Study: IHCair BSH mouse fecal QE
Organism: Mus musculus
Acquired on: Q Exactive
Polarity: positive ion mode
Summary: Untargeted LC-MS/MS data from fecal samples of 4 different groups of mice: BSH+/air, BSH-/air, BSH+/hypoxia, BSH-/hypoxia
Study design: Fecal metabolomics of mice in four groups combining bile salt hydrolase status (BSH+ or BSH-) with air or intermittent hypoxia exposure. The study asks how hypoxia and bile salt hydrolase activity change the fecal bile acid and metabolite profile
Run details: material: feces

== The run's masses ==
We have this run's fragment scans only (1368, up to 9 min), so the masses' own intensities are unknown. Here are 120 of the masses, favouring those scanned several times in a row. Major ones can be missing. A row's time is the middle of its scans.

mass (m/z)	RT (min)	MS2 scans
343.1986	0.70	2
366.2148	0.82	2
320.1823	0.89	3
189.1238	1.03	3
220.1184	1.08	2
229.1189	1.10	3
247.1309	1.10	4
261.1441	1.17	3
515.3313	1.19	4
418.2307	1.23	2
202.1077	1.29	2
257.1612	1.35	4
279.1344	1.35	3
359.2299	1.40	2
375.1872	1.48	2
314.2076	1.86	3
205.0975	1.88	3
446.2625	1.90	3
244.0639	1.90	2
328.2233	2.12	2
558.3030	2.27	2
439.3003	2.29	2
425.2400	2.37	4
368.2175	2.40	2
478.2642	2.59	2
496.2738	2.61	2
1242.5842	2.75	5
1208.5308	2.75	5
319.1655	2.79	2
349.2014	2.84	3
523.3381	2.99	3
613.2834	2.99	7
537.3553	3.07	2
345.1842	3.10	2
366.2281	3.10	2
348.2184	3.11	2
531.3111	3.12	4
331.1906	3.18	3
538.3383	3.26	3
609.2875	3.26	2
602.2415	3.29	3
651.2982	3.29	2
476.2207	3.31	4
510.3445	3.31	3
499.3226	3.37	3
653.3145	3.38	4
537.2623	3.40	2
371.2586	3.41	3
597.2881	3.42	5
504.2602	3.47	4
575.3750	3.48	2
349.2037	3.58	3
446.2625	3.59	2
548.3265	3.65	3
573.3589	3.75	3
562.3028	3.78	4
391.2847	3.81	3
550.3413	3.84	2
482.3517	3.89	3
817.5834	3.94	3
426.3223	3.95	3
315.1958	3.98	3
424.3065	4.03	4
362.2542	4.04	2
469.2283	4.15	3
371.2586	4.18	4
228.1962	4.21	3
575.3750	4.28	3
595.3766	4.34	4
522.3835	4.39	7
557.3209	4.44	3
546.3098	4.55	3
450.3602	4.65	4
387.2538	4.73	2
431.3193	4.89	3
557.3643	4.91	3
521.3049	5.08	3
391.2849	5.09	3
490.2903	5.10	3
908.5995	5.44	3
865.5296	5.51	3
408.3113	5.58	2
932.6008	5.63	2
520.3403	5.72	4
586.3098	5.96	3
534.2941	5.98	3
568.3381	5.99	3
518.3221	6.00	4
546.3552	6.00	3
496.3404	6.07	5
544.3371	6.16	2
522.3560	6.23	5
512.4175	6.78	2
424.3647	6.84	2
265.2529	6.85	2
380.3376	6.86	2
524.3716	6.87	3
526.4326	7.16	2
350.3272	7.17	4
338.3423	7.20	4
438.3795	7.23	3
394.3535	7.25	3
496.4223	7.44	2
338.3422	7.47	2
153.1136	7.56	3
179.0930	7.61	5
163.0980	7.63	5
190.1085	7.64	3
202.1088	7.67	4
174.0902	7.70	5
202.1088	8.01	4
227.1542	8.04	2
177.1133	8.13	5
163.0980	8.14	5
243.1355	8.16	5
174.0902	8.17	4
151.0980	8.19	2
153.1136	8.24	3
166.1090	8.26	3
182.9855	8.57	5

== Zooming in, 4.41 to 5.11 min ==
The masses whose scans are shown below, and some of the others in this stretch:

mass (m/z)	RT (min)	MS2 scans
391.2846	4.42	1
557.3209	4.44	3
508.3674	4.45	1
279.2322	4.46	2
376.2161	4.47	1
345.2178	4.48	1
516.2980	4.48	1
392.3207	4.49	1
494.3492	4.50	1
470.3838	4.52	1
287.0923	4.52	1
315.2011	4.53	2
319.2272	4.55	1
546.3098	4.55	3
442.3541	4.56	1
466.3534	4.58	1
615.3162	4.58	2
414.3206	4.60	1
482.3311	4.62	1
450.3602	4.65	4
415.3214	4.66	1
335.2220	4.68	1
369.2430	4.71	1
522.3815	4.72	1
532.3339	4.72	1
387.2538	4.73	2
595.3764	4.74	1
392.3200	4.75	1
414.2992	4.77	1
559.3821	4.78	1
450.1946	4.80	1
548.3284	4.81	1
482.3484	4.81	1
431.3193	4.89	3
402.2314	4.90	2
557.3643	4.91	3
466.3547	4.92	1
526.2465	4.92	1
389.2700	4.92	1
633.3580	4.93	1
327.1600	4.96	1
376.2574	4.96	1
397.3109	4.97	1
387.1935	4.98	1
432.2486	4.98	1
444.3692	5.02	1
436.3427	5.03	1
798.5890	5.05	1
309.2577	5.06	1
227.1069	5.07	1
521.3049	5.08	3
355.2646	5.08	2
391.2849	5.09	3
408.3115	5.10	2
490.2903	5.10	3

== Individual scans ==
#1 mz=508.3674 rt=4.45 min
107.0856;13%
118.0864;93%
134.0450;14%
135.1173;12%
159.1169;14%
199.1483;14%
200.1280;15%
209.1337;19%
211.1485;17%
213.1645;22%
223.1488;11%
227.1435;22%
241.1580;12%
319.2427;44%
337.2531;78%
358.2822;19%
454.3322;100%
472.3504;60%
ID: [M+H]+ of C29H49NO6: Val-CA, CC(C)C(NC(=O)CCC(C)C1CCC2C3C(O)CC4CC(O)CCC4(C)C3CC(O)C12C)C(=O)O, or an isomer much like it. Likely class: Steroids and steroid derivatives.
Peak assignments: 454.3322 = C29H44NO3+ (loss of 3 H2O); 241.1580 = C17H21O+; 227.1435 = C16H19O+; 223.1488 = C17H19+; 213.1645 = C16H21+; 211.1485 = C16H19+; 209.1337 = C16H17+; 200.1280 = C10H18NO3+; 199.1483 = C15H19+; 159.1169 = C12H15+; 135.1173 = C10H15+; 134.0450 = C4H8NO4+; 118.0864 = C5H12NO2+; 107.0856 = C8H11+
Candidates for C29H49NO6 [M+H]+, with the chance of each: Val-CA, CC(C)C(NC(=O)CCC(C)C1CCC2C3C(O)CC4CC(O)CCC4(C)C3CC(O)C12C)C(=O)O: 0.21; not listed: 0.79

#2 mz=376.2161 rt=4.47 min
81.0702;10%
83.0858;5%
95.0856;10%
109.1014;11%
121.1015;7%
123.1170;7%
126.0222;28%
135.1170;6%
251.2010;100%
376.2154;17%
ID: Tentatively the lipid FA 16:2;O amide of taurine (C18H33NO5S, [M+H]+).
Peak assignments: 376.2154 = precursor; 251.2010 = C16H27O2+; 135.1170 = C10H15+; 126.0222 = C2H8NO3S+; 123.1170 = C9H15+; 121.1015 = C9H13+; 109.1014 = C8H13+; 95.0856 = C7H11+; 83.0858 = C6H11+; 81.0702 = C6H9+

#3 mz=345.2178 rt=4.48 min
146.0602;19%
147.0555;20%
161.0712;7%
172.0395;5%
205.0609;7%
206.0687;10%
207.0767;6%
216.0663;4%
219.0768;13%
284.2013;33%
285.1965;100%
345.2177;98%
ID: C20H29N2O3+; most likely C20H28N2O3 as [M+H]+. No structure assigned.
Peak assignments: 345.2177 = precursor; 285.1965 = C18H25N2O+ (loss of C2H4O2); 284.2013 = C19H26NO+ (loss of CH3NO2); 219.0768 = C11H11N2O3+; 216.0663 = C12H10NO3+; 207.0767 = C10H11N2O3+; 206.0687 = C10H10N2O3+•; 205.0609 = C10H9N2O3+; 172.0395 = C10H6NO2+; 161.0712 = C9H9N2O+; 147.0555 = C8H7N2O+; 146.0602 = C9H8NO+

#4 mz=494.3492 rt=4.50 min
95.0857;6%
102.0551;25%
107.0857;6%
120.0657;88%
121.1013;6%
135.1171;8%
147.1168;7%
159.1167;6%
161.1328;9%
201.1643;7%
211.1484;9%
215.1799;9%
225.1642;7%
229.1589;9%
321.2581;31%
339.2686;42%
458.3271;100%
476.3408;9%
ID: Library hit: Thr-DCA; C28H47NO6; [M+H]+; CC(O)C(NC(=O)CCC(C)C1CCC2C3CCC4CC(O)CCC4(C)C3CC(O)C12C)C(=O)O. Could also be Thr-HDCA (CC(O)C(NC(=O)CCC(C)C1CCC2C3CC(O)C4CC(O)CCC4(C)C3CCC12C)C(=O)O).
Peak assignments: 458.3271 = C28H44NO4+ (loss of 2 H2O); 229.1589 = C16H21O+; 225.1642 = C17H21+; 215.1799 = C16H23+; 211.1484 = C16H19+; 201.1643 = C15H21+; 161.1328 = C12H17+; 159.1167 = C12H15+; 147.1168 = C11H15+; 135.1171 = C10H15+; 121.1013 = C9H13+; 120.0657 = C4H10NO3+; 107.0857 = C8H11+; 102.0551 = C4H8NO2+; 95.0857 = C7H11+

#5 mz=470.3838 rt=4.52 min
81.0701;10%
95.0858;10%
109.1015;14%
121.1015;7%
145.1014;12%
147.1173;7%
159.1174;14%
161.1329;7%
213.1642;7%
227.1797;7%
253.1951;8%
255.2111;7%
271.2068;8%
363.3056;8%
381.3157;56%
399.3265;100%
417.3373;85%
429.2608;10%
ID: [M+NH4]+ of C27H48O5: Latimerol, CC(CCCC(CO)CO)C1CCC2C3C(O)CC4CC(O)CCC4(C)C3CC(O)C12C, or an isomer much like it.
Peak assignments: 417.3373 = C27H45O3+ (loss of 2 H2O + NH3); 399.3265 = C27H43O2+; 381.3157 = C27H41O+; 255.2111 = C19H27+; 253.1951 = C19H25+; 227.1797 = C17H23+; 213.1642 = C16H21+; 161.1329 = C12H17+; 159.1174 = C12H15+; 147.1173 = C11H15+; 145.1014 = C11H13+; 121.1015 = C9H13+; 109.1015 = C8H13+; 95.0858 = C7H11+; 81.0701 = C6H9+
Candidates for C27H48O5 [M+NH4]+, with the chance of each: Latimerol, CC(CCCC(CO)CO)C1CCC2C3C(O)CC4CC(O)CCC4(C)C3CC(O)C12C: 0.14; not listed: 0.86

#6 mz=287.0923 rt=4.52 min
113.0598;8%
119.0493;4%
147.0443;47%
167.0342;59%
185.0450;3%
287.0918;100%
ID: [M+H]+ of C16H14O5, probably Sakuranetin, COc1cc(O)c2c(c1)OC(c1ccc(O)cc1)CC2=O. Likely class: Flavonoids.
Peak assignments: 287.0918 = precursor; 185.0450 = C8H9O5+; 167.0342 = C8H7O4+; 147.0443 = C9H7O2+; 119.0493 = C8H7O+; 113.0598 = C6H9O2+
Candidates for C16H14O5 [M+H]+, with the chance of each: Sakuranetin, COc1cc(O)c2c(c1)OC(c1ccc(O)cc1)CC2=O: 0.73; not listed: 0.27

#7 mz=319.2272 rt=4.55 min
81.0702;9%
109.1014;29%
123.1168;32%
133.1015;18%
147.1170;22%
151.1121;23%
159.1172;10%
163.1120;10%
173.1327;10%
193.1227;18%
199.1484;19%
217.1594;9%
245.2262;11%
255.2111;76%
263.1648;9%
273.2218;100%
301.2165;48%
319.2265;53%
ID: The ion is C20H31O3+. Likely class: Prenol lipids.
Peak assignments: 319.2265 = precursor; 301.2165 = C20H29O2+ (loss of H2O); 273.2218 = C19H29O+ (loss of CH2O2); 263.1648 = C16H23O3+ (loss of C4H8); 255.2111 = C19H27+ (loss of CH2O2 + H2O); 245.2262 = C18H29+ (loss of C2H2O3); 217.1594 = C15H21O+; 199.1484 = C15H19+; 193.1227 = C12H17O2+; 173.1327 = C13H17+; 163.1120 = C11H15O+; 159.1172 = C12H15+; 151.1121 = C10H15O+; 147.1170 = C11H15+; 133.1015 = C10H13+; 123.1168 = C9H15+; 109.1014 = C8H13+; 81.0702 = C6H9+

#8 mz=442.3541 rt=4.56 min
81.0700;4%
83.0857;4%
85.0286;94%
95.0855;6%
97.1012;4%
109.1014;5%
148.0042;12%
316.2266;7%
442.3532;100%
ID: acylcarnitine; CAR 18:1;O; C25H47NO5; [M+H]+. Only the carbons, unsaturation and extra oxygens of the chain are known.
Peak assignments: 442.3532 = precursor; 109.1014 = C8H13+; 97.1012 = C7H13+; 95.0855 = C7H11+; 85.0286 = C4H5O2+; 83.0857 = C6H11+; 81.0700 = C6H9+

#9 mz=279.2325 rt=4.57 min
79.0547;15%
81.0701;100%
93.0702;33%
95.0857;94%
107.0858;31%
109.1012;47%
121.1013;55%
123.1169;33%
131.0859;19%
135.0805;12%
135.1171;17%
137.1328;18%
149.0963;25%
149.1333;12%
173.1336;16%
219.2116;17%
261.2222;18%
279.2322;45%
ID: Likely the lipid FA 18:3 (C18H30O2, [M+H]+).
Peak assignments: 279.2322 = precursor; 261.2222 = C18H29O+ (loss of H2O); 219.2116 = C16H27+ (loss of C2H4O2); 149.1333 = C11H17+; 149.0963 = C10H13O+; 137.1328 = C10H17+; 135.1171 = C10H15+; 135.0805 = C9H11O+; 131.0859 = C10H11+; 123.1169 = C9H15+; 121.1013 = C9H13+; 109.1012 = C8H13+; 107.0858 = C8H11+; 95.0857 = C7H11+; 93.0702 = C7H9+; 81.0701 = C6H9+; 79.0547 = C6H7+

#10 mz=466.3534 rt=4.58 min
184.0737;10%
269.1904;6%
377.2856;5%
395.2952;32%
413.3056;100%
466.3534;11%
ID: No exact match. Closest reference: trihydroxycholestanoic acid, CC(CCCC(C)C1CCC2C3C(O)CC4CC(O)CCC4(C)C3CC(O)C12C)C(=O)O ([M+NH4]+ 468.3684), shifted by -2.0157 (-H2). That gives C27H44O5 ([M+NH4]+). Probably two fewer hydrogens (one more ring or double bond); the site is not known. Treat the relationship as a lead only.
Peak assignments: 466.3534 = precursor; 413.3056 = C27H41O3+ (loss of 2 H2O + NH3); 395.2952 = C27H39O2+; 377.2856 = C27H37O+

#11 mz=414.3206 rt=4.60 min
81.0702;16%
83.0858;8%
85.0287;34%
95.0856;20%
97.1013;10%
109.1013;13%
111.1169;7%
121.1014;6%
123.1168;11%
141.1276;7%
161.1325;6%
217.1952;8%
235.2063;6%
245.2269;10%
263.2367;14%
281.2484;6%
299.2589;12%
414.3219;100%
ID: Level 3: CAR 16:1;O | C23H43NO5 | [M+H]+.
Peak assignments: 414.3219 = precursor; 299.2589 = C18H35O3+; 281.2484 = C18H33O2+; 263.2367 = C18H31O+; 235.2063 = C16H27O+; 217.1952 = C16H25+; 161.1325 = C12H17+; 141.1276 = C9H17O+; 123.1168 = C9H15+; 121.1014 = C9H13+; 111.1169 = C8H15+; 109.1013 = C8H13+; 97.1013 = C7H13+; 95.0856 = C7H11+; 85.0287 = C4H5O2+; 83.0858 = C6H11+; 81.0702 = C6H9+

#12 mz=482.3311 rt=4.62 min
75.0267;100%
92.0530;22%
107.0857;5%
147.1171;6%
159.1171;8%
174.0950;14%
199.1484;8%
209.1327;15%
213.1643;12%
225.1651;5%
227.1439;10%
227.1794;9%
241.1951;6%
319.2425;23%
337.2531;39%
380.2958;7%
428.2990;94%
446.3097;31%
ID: C27H48NO4S+; most likely C27H47NO4S as [M+H]+. No structure assigned. Likely class: Steroids and steroid derivatives.
Peak assignments: 446.3097 = C27H44NO2S+ (loss of 2 H2O); 428.2990 = C27H42NOS+ (loss of 3 H2O); 380.2958 = C26H38NO+; 337.2531 = C24H33O+; 319.2425 = C24H31+; 241.1951 = C18H25+; 227.1794 = C17H23+; 227.1439 = C16H19O+; 225.1651 = C17H21+; 213.1643 = C16H21+; 209.1327 = C16H17+; 199.1484 = C15H19+; 174.0950 = C8H16NOS+; 159.1171 = C12H15+; 147.1171 = C11H15+; 107.0857 = C8H11+; 92.0530 = C3H10NS+; 75.0267 = C3H7S+
Candidates for C27H47NO4S [M+H]+, with the chance of each: CSCCNC(=O)CCC(C)C1CCC2C3C(O)CC4CC(O)CCC4(C)C3CC(O)C12C: 0.45; CSCCNC(=O)CCC(C)C1CCC2C3C(O)C(O)C4CC(O)CCC4(C)C3CCC12C: 0.14; CSCCNC(=O)CCC(C)C1C(O)CC2C3C(O)CC4CC(O)CCC4(C)C3CCC21C (in silico): 0.03; not listed: 0.38

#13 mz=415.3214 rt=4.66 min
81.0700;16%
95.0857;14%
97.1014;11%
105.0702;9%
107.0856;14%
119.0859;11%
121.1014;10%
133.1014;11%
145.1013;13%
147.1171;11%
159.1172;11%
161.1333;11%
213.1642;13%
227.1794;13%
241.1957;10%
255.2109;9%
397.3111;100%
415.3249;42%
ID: The ion is C27H43O3+. Likely class: Steroids and steroid derivatives.
Peak assignments: 415.3249 = precursor; 397.3111 = C27H41O2+ (loss of H2O); 255.2109 = C19H27+; 241.1957 = C18H25+; 227.1794 = C17H23+; 213.1642 = C16H21+; 161.1333 = C12H17+; 159.1172 = C12H15+; 147.1171 = C11H15+; 145.1013 = C11H13+; 133.1014 = C10H13+; 121.1014 = C9H13+; 119.0859 = C9H11+; 107.0856 = C8H11+; 105.0702 = C8H9+; 97.1014 = C7H13+; 95.0857 = C7H11+; 81.0700 = C6H9+

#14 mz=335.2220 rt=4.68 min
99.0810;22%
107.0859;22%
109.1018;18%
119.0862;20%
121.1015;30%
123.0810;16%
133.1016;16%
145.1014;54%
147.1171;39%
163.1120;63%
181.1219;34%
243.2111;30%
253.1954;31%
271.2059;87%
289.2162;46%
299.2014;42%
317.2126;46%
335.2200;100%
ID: Level 3: C20H30O4 | [M+H]+ | C=CC1(C)CC(O)C2(CCC3C(C)(C(=O)O)CCCC3(C)C2=O)C1 or isomer.
Peak assignments: 335.2200 = precursor; 317.2126 = C20H29O3+ (loss of H2O); 299.2014 = C20H27O2+ (loss of 2 H2O); 289.2162 = C19H29O2+ (loss of CH2O2); 271.2059 = C19H27O+ (loss of CH2O2 + H2O); 253.1954 = C19H25+; 243.2111 = C18H27+ (loss of C2H4O4); 163.1120 = C11H15O+; 147.1171 = C11H15+; 145.1014 = C11H13+; 133.1016 = C10H13+; 123.0810 = C8H11O+; 121.1015 = C9H13+; 119.0862 = C9H11+; 109.1018 = C8H13+; 107.0859 = C8H11+

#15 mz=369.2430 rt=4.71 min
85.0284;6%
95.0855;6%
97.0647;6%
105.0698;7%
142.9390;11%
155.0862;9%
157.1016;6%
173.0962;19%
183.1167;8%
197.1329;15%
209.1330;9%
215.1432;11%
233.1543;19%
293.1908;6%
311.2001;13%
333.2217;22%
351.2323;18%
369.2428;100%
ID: The ion is C24H33O3+. Likely class: Steroids and steroid derivatives.
Peak assignments: 369.2428 = precursor; 351.2323 = C24H31O2+ (loss of H2O); 333.2217 = C24H29O+ (loss of 2 H2O); 311.2001 = C21H27O2+ (loss of C3H6O); 293.1908 = C21H25O+ (loss of C3H8O2); 233.1543 = C15H21O2+; 215.1432 = C15H19O+; 209.1330 = C16H17+; 197.1329 = C15H17+; 183.1167 = C14H15+; 173.0962 = C12H13O+; 157.1016 = C12H13+; 155.0862 = C12H11+; 105.0698 = C8H9+; 97.0647 = C6H9O+; 95.0855 = C7H11+; 85.0284 = C4H5O2+

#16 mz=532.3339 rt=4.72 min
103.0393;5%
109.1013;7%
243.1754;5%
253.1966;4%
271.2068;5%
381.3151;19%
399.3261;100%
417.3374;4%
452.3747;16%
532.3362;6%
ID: C27H50NO7S+; most likely C27H46O7S as [M+NH4]+. No structure assigned.

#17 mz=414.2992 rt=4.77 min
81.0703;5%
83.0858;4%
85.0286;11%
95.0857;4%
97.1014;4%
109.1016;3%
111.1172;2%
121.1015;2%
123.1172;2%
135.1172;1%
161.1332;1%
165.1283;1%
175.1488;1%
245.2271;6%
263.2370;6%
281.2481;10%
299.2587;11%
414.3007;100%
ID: Tentative formulas, best first: C26H40NO3+ 0.49; C19H45NO6P+ 0.26. Small ions: 165.1283 C11H17O+, 161.1332 C12H17+, 135.1172 C10H15+, 123.1172 C9H15+, 121.1015 C9H13+, 111.1172 C8H15+, 109.1016 C8H13+, 97.1014 C7H13+, 95.0857 C7H11+, 85.0286 C4H5O2+, 83.0858 C6H11+, 81.0703 C6H9+.

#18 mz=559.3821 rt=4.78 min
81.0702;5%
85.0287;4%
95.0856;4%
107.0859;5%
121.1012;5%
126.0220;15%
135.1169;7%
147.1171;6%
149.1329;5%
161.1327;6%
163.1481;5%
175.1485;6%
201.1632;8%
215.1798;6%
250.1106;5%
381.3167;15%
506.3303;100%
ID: Small ions: 163.1481 C12H19+, 161.1327 C12H17+, 147.1171 C11H15+, 135.1169 C10H15+, 107.0859 C8H11+, 81.0702 C6H9+.

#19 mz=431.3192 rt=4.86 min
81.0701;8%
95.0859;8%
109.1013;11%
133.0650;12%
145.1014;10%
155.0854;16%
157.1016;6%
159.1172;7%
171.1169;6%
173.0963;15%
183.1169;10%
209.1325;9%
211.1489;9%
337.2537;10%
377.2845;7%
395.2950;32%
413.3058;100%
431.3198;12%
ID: Small ions: 171.1169 C13H15+, 159.1172 C12H15+, 157.1016 C12H13+, 155.0854 C12H11+, 145.1014 C11H13+, 109.1013 C8H13+, 95.0859 C7H11+, 81.0701 C6H9+.

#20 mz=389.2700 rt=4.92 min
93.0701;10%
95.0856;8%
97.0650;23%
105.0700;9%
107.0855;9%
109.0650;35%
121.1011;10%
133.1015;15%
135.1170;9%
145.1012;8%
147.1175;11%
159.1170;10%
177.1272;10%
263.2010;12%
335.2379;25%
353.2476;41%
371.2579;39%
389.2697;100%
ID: [M+H]+ of C24H36O4; a weak lead is 7alpha-hydroxy-3-oxochol-4-en-24-oate, CC(CCC(=O)O)C1CCC2C3C(O)CC4=CC(=O)CCC4(C)C3CCC12C or something close to it. Likely class: Steroids and steroid derivatives.
Peak assignments: 389.2697 = precursor; 371.2579 = C24H35O3+ (loss of H2O); 353.2476 = C24H33O2+ (loss of 2 H2O); 335.2379 = C24H31O+ (loss of 3 H2O); 263.2010 = C17H27O2+; 177.1272 = C12H17O+; 159.1170 = C12H15+; 147.1175 = C11H15+; 145.1012 = C11H13+; 135.1170 = C10H15+; 133.1015 = C10H13+; 121.1011 = C9H13+; 109.0650 = C7H9O+; 107.0855 = C8H11+; 105.0700 = C8H9+; 97.0650 = C6H9O+; 95.0856 = C7H11+; 93.0701 = C7H9+
Candidates for C24H36O4 [M+H]+, with the chance of each: 7alpha-hydroxy-3-oxochol-4-en-24-oate, CC(CCC(=O)O)C1CCC2C3C(O)CC4=CC(=O)CCC4(C)C3CCC12C: 0.30; 6beta-Hydroxy-3-oxochol-4-en-24-oic Acid, CC(CCC(=O)O)C1CCC2C3CC(O)C4=CC(=O)CCC4(C)C3CCC12C: 0.11; 3,12-Diketocholanic acid, CC(CCC(=O)O)C1CCC2C3CCC4CC(=O)CCC4(C)C3CC(=O)C12C: 0.10; 3beta-Hydroxy-11-oxo-5beta-chol-8-en-24-oic Acid, CC(CCC(=O)O)C1CCC2C3=C(C(=O)CC21C)C1(C)CCC(O)CC1CC3: 0.07; CC(CCC(=O)O)C1CCC2C3CCC4=CC(=O)CCC4(C)C3(O)CCC12C: 0.05; not listed: 0.37

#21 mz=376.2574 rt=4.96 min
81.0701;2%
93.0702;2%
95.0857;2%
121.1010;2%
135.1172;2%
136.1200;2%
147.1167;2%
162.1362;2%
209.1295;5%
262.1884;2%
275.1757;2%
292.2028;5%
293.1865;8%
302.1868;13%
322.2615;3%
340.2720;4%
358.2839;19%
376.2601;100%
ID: Ion formula probably C21H34N3O3+.
Peak assignments: 376.2601 = precursor; 322.2615 = C19H34N2O2+•; 302.1868 = C17H24N3O2+ (loss of C4H10O); 293.1865 = C16H25N2O3+ (loss of C5H9N); 292.2028 = C16H26N3O2+ (loss of C5H8O); 275.1757 = C16H23N2O2+; 209.1295 = C11H17N2O2+; 147.1167 = C11H15+; 135.1172 = C10H15+; 121.1010 = C9H13+; 95.0857 = C7H11+; 93.0702 = C7H9+; 81.0701 = C6H9+

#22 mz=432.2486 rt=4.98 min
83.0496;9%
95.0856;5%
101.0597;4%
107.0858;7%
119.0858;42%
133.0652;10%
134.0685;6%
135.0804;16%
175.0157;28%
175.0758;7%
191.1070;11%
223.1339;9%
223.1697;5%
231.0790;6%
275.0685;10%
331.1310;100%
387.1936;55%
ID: Small ions: 119.0858 C9H11+, 107.0858 C8H11+, 95.0856 C7H11+, 83.0496 C5H7O+.

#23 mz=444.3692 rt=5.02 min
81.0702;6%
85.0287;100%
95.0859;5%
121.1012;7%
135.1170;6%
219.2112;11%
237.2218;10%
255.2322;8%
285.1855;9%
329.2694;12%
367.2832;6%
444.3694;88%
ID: Lipid: CAR 18:0;O (C25H49NO5, [M+H]+). Only the carbons, unsaturation and extra oxygens of the chain are known.
Peak assignments: 444.3694 = precursor; 367.2832 = C22H39O4+; 329.2694 = C19H37O4+; 255.2322 = C16H31O2+; 237.2218 = C16H29O+; 219.2112 = C16H27+; 135.1170 = C10H15+; 121.1012 = C9H13+; 95.0859 = C7H11+; 85.0287 = C4H5O2+; 81.0702 = C6H9+

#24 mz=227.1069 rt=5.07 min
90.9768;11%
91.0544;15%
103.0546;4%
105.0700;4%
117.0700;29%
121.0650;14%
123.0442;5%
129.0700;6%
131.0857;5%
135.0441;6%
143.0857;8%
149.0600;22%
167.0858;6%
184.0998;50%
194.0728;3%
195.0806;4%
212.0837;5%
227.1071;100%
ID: The ion is C15H15O2+.
Peak assignments: 227.1071 = precursor; 195.0806 = C14H11O+ (loss of CH4O); 167.0858 = C13H11+ (loss of C2H4O2); 149.0600 = C9H9O2+ (loss of C6H6); 143.0857 = C11H11+ (loss of C4H4O2); 135.0441 = C8H7O2+ (loss of C7H8); 131.0857 = C10H11+ (loss of C5H4O2); 129.0700 = C10H9+ (loss of C5H6O2); 123.0442 = C7H7O2+; 121.0650 = C8H9O+; 117.0700 = C9H9+; 105.0700 = C8H9+; 103.0546 = C8H7+; 91.0544 = C7H7+

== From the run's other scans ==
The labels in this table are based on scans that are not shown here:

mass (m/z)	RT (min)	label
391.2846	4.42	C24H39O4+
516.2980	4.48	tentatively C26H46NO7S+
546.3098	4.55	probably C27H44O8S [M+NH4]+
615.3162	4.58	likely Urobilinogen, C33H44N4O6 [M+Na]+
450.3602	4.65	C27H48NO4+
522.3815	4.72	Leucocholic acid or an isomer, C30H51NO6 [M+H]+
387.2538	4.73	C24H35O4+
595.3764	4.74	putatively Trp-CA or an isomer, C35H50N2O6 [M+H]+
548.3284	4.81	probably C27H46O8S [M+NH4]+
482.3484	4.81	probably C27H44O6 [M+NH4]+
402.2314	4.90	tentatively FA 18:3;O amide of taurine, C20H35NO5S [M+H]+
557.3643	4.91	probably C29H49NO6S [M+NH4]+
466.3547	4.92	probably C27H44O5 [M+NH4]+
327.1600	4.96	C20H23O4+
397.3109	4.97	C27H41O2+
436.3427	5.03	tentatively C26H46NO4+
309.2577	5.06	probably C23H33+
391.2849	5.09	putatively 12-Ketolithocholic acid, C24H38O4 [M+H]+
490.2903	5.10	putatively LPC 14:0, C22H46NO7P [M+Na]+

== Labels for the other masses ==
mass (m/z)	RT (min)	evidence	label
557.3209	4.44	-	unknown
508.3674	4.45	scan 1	Val-CA or an isomer, C29H49NO6 [M+H]+
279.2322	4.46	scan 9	likely FA 18:3, C18H30O2 [M+H]+
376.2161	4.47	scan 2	tentatively FA 16:2;O amide of taurine, C18H33NO5S [M+H]+
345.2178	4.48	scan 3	probably C20H28N2O3 [M+H]+
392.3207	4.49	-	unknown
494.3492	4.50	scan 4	putatively Thr-DCA or an isomer, C28H47NO6 [M+H]+
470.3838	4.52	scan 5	Latimerol or an isomer, C27H48O5 [M+NH4]+
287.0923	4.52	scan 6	likely Sakuranetin, C16H14O5 [M+H]+
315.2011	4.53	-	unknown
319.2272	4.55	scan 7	C20H31O3+
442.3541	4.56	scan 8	CAR 18:1;O, C25H47NO5 [M+H]+
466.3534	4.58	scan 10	probably C27H44O5 [M+NH4]+
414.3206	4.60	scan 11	CAR 16:1;O, C23H43NO5 [M+H]+
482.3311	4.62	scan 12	probably C27H47NO4S [M+H]+
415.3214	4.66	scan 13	C27H43O3+
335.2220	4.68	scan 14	tentatively C=CC1(C)CC(O)C2(CCC3C(C)(C(=O)O)CCCC3(C)C2=O)C1 or an isomer, C20H30O4 [M+H]+
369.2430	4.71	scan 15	C24H33O3+
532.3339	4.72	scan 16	probably C27H46O7S [M+NH4]+
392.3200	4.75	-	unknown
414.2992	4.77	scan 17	unknown
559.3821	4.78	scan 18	unknown
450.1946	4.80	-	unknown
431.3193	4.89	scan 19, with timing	probably [M+H-H2O]+ of the molecule that gives 466.3547 (C27H44O5)
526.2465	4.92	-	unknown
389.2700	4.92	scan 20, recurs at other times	tentatively 7alpha-hydroxy-3-oxochol-4-en-24-oate or an isomer, C24H36O4 [M+H]+ (perhaps background, or a peak's tail)
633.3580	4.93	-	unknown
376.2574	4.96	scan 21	tentatively C21H34N3O3+
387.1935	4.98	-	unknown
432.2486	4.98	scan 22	unknown
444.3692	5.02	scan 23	CAR 18:0;O, C25H49NO5 [M+H]+
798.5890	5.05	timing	probably [2M+NH4]+ of the molecule that gives 391.2849 (putatively 12-Ketolithocholic acid)
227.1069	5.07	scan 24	C15H15O2+
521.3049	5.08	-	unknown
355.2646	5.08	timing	probably [M+H-2H2O]+ of the molecule that gives 391.2849 (putatively 12-Ketolithocholic acid)
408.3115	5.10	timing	probably [M+NH4]+ of the molecule that gives 391.2849 (putatively 12-Ketolithocholic acid)

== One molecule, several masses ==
- At 4.92 min, 2 masses probably come from one molecule, C27H44O5: 466.3547 [M+NH4]+ and 431.3193 [M+H-H2O]+.
- At 5.09 min, 4 masses probably come from one molecule, putatively 12-Ketolithocholic acid (C24H38O4): 391.2849 [M+H]+, 408.3115 [M+NH4]+, 355.2646 [M+H-2H2O]+ and 798.5890 [2M+NH4]+.